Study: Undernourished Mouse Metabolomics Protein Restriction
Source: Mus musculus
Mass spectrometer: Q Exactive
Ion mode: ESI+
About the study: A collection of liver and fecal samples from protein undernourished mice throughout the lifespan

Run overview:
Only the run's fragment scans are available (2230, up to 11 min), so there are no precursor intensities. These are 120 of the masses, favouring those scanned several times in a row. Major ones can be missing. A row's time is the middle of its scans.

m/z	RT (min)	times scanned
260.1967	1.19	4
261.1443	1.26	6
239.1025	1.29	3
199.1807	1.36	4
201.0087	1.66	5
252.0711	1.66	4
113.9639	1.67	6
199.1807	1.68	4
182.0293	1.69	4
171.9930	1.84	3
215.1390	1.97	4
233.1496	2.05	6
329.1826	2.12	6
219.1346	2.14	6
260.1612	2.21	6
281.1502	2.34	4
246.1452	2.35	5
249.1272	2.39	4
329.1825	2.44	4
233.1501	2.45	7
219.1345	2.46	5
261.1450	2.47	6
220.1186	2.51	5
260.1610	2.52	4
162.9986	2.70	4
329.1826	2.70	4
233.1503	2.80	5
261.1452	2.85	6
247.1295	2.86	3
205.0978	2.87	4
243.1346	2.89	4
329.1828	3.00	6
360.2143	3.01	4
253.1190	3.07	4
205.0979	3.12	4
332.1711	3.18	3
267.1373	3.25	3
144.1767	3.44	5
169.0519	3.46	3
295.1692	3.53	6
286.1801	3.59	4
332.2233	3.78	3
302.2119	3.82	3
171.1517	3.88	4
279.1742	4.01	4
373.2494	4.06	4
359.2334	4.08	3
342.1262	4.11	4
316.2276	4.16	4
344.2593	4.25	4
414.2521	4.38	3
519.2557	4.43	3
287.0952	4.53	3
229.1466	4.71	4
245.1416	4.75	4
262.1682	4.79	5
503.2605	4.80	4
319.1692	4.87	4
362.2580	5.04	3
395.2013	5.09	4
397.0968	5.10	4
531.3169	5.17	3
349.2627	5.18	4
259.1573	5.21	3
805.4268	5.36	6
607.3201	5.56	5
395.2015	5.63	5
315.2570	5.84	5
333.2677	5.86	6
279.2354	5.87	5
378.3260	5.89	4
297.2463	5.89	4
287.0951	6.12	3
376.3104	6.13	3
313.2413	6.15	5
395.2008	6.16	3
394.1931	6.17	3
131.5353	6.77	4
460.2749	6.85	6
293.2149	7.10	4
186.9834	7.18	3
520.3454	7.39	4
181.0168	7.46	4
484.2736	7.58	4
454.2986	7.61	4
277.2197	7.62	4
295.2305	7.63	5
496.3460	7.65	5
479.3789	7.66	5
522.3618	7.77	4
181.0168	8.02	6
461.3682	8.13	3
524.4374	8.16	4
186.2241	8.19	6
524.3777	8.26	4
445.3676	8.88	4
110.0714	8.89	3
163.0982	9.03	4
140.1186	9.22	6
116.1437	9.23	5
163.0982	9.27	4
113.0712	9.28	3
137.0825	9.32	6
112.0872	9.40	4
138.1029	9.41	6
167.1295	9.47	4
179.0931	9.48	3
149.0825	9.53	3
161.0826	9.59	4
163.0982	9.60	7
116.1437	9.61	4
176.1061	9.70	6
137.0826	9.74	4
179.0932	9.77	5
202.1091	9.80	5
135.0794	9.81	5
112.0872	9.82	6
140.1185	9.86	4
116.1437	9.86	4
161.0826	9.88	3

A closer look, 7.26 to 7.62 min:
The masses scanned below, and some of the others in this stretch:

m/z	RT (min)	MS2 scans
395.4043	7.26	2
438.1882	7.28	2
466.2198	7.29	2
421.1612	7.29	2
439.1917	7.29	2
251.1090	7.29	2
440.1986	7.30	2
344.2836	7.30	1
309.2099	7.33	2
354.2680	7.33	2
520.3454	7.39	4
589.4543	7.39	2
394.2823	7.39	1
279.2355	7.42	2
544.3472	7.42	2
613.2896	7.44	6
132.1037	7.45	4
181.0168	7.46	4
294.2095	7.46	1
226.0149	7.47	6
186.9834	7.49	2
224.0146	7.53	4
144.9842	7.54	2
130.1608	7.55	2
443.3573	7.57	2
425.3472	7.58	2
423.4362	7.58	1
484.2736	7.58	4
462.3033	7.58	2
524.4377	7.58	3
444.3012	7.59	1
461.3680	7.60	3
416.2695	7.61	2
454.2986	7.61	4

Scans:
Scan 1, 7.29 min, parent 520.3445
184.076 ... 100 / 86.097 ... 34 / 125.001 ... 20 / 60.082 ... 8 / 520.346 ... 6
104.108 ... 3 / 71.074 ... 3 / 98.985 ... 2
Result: LPC 18:2, C26H50NO7P, [M+H]+ (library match). Class: lysophosphatidylcholine.

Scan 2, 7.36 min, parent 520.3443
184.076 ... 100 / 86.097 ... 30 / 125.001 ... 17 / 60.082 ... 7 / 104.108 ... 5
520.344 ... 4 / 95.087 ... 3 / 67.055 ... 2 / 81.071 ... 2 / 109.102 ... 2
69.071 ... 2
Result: Assigned product ions: 184.076 C12H10NO+, 125.001 C2H6O4P+, 104.108 C5H14NO+, 86.097 C5H12N+. [M+H]+ of LPC 18:2, C26H50NO7P; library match, given at the level the spectrum supports. (lysophosphatidylcholine)

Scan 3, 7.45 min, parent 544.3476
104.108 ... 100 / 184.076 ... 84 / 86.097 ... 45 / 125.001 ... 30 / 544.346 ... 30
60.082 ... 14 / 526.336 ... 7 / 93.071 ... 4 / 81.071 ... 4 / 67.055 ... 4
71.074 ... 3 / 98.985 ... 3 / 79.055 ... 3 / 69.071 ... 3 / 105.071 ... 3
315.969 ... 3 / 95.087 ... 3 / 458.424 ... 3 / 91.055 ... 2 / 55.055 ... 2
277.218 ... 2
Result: Ranked ion formulas (unconfirmed): C26H51NNaO9+, score 0.13. By mass alone: 104.108 C5H14NO+, 86.097 C5H12N+, 60.082 C3H10N+. Commonly read as 104.108 (choline), though other structures fit.

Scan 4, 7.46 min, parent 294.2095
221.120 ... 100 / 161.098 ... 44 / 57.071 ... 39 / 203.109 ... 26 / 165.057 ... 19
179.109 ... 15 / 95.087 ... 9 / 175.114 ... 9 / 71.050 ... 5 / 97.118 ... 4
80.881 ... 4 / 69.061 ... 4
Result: Best ion formula, uncertain: C17H28NO3+. A better scan would help confirm this. Some main peaks are unassigned, so the spectrum may be mixed.

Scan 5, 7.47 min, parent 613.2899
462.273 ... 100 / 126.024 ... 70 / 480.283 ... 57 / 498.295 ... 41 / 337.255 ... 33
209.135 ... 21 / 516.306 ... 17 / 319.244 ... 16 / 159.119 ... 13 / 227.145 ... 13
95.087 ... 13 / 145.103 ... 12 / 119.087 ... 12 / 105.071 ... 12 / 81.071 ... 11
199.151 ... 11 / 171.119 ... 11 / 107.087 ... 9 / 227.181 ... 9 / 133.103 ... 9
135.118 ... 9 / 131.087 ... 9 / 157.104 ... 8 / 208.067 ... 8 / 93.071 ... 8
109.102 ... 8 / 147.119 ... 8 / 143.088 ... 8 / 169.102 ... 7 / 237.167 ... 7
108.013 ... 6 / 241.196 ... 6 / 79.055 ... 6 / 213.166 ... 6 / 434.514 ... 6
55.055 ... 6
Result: Peaks explained: 498.295 C23H48NO6S2+, 209.135 C13H21S+, 159.119 C9H19S+, 126.024 C2H8NO3S+. Tentatively 3-Sulfocholyltaurine, CC(CCC(=O)NCCS(=O)(=O)O)C1CCC2C3C(O)CC4CC(OS(=O)(=O)O)CCC4(C)C3CC(O)C12C or a related isomer (C26H45NO10S2, [M+NH4]+). (p = 0.52). Likely class: Steroids and steroid derivatives.
Ranked candidates for C26H45NO10S2 [M+NH4]+:
- 3-Sulfocholyltaurine, CC(CCC(=O)NCCS(=O)(=O)O)C1CCC2C3C(O)CC4CC(OS(=O)(=O)O)CCC4(C)C3CC(O)C12C (0.26)
- CC(CCC(=O)NCCS(=O)(=O)O)C1CCC2C3C(OS(=O)(=O)O)CC4CC(O)CCC4(C)C3CC(O)C12C (0.16)
- something else (0.58)

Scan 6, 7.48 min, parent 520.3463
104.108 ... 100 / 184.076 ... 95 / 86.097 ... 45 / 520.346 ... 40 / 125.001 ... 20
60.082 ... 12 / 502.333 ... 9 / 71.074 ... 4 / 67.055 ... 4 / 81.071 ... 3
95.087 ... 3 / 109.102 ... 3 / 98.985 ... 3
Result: By mass alone: 104.108 C5H14NO+, 86.097 C5H12N+, 60.082 C3H10N+. Commonly read as 104.108 (choline), though other structures fit.

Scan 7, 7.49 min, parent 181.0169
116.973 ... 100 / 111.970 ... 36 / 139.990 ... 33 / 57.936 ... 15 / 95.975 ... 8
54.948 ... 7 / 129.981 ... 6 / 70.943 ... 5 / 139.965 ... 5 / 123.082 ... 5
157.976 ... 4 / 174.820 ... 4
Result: Reads as inorganic or metal-containing ion. (p = 0.80)

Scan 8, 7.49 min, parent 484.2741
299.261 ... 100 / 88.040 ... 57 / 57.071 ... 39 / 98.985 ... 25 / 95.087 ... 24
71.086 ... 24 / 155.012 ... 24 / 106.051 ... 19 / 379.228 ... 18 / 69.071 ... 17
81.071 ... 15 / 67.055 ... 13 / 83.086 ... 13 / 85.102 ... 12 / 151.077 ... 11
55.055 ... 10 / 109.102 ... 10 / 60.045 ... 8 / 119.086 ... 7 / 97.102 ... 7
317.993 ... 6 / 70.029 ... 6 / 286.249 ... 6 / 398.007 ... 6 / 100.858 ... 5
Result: Ion C25H42NO6S+, likely [M+H]+ of C25H41NO6S; structure open. (p = 0.83). Likely class: Prenol lipids. A better scan would help confirm this.
Ranked candidates for C25H41NO6S [M+H]+:
- Cc1c(O)cc2c(c1C)OC(C)(CCCC(C)CCCC(C)C(=O)NCCS(=O)(=O)O)CC2 (in silico) (0.16)
- something else (0.84)

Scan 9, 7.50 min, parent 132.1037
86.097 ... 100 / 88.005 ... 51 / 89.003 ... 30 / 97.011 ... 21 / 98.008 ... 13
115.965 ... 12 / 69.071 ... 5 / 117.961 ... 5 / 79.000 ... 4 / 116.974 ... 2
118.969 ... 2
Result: Precursor loses CH2O2 to 86.097. By mass alone: 86.097 C5H12N+, 69.071 C5H9+. Commonly read as 86.097 (leucine or isoleucine immonium), though other structures fit.

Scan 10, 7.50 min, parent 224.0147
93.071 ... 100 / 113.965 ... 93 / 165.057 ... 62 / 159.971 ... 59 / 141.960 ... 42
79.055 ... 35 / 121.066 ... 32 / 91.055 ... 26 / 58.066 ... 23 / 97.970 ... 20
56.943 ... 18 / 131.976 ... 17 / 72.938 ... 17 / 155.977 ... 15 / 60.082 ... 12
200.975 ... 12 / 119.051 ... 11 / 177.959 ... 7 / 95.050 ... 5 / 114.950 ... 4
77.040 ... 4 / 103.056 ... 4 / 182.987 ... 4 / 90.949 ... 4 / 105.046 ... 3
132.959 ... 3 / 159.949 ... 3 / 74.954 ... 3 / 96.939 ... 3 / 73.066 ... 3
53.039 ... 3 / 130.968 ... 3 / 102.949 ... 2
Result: No annotation.

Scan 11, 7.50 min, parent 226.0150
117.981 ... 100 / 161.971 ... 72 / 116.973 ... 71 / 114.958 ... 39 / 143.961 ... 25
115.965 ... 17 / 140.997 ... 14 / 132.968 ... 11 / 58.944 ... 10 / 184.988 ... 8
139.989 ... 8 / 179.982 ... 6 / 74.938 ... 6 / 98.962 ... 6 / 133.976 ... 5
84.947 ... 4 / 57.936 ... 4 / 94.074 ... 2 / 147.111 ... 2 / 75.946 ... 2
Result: Reads as inorganic or metal-containing ion. (p = 0.80)

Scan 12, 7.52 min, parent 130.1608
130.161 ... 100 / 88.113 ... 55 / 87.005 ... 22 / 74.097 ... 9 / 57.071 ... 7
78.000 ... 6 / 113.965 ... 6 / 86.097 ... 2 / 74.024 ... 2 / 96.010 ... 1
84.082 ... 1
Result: Precursor loses C3H6 to 88.113, C4H8 to 74.097. By mass alone: 88.113 C5H14N+, 74.097 C4H12N+, 57.071 C4H9+.

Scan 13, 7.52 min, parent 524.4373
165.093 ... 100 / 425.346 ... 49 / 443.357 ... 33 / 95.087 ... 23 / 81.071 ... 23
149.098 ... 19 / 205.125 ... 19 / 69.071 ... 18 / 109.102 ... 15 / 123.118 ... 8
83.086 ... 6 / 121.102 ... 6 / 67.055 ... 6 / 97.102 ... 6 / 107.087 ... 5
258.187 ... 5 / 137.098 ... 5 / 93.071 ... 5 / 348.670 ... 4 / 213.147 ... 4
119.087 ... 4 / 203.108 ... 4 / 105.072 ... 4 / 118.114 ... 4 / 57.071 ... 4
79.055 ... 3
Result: Best ion formula, uncertain: C31H58NO5+. A better scan would help confirm this. (p = 0.83)

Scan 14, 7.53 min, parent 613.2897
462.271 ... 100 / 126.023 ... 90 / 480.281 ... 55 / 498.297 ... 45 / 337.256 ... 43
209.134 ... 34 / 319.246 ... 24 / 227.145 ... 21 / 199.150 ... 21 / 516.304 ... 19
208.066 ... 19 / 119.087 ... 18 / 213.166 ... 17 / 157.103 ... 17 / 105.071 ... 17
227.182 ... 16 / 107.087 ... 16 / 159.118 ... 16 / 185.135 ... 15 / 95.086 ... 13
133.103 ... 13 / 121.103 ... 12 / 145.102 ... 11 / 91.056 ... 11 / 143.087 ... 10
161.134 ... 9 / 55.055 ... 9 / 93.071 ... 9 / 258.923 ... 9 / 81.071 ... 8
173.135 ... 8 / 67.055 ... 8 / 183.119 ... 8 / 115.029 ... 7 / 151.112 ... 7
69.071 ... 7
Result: Tentatively 3-Sulfocholyltaurine, CC(CCC(=O)NCCS(=O)(=O)O)C1CCC2C3C(O)CC4CC(OS(=O)(=O)O)CCC4(C)C3CC(O)C12C or a related isomer (C26H45NO10S2, [M+NH4]+). (p = 0.52). Likely class: Steroids and steroid derivatives.
Ranked candidates for C26H45NO10S2 [M+NH4]+:
- 3-Sulfocholyltaurine, CC(CCC(=O)NCCS(=O)(=O)O)C1CCC2C3C(O)CC4CC(OS(=O)(=O)O)CCC4(C)C3CC(O)C12C (0.26)
- CC(CCC(=O)NCCS(=O)(=O)O)C1CCC2C3C(OS(=O)(=O)O)CC4CC(O)CCC4(C)C3CC(O)C12C (0.16)
- something else (0.58)

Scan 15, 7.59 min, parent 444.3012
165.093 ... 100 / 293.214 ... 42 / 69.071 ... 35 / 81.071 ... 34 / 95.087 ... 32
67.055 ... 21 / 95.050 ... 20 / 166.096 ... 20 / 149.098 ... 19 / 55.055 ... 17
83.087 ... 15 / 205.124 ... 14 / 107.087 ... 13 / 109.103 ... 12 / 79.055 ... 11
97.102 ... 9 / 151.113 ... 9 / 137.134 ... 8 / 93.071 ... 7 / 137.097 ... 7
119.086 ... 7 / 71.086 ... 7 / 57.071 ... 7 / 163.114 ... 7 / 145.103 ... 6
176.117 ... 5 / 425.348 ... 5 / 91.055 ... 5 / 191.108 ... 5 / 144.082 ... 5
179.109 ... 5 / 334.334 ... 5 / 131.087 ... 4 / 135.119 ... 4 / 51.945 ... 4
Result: By mass alone: 95.087 C7H11+, 81.071 C6H9+, 69.071 C5H9+, 67.055 C5H7+, 55.055 C4H7+.

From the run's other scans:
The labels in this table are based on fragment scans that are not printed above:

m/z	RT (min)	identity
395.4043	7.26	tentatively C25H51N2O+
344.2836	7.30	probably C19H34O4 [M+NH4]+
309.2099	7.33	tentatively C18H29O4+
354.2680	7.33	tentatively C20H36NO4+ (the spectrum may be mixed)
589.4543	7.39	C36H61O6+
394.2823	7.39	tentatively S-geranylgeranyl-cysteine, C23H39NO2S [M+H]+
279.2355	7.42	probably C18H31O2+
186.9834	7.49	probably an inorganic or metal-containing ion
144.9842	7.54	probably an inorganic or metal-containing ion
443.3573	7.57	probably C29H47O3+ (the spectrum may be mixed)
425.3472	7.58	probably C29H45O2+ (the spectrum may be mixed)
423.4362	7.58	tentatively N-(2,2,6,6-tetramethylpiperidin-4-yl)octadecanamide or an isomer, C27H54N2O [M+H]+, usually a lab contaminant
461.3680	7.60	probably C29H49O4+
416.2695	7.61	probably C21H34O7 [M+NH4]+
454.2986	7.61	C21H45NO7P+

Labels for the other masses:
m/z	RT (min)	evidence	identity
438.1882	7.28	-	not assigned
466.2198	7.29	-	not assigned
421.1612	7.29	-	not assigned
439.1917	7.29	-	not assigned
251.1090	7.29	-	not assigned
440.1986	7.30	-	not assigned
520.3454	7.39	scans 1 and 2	putatively LPC 18:2, C26H50NO7P [M+H]+
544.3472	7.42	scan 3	not assigned
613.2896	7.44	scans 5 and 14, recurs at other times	tentatively 3-Sulfocholyltaurine or an isomer, C26H45NO10S2 [M+NH4]+ (perhaps background, or a peak's tail)
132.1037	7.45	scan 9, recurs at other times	not assigned (perhaps background, or a peak's tail)
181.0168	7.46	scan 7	probably an inorganic or metal-containing ion
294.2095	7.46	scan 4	tentatively C17H28NO3+ (the spectrum may be mixed)
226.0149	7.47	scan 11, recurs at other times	probably an inorganic or metal-containing ion (perhaps background, or a peak's tail)
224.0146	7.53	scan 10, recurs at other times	not assigned (perhaps background, or a peak's tail)
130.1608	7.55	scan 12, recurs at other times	not assigned (perhaps background, or a peak's tail)
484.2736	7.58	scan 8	probably C25H41NO6S [M+H]+
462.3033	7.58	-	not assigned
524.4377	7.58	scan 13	tentatively C31H58NO5+
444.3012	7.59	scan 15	not assigned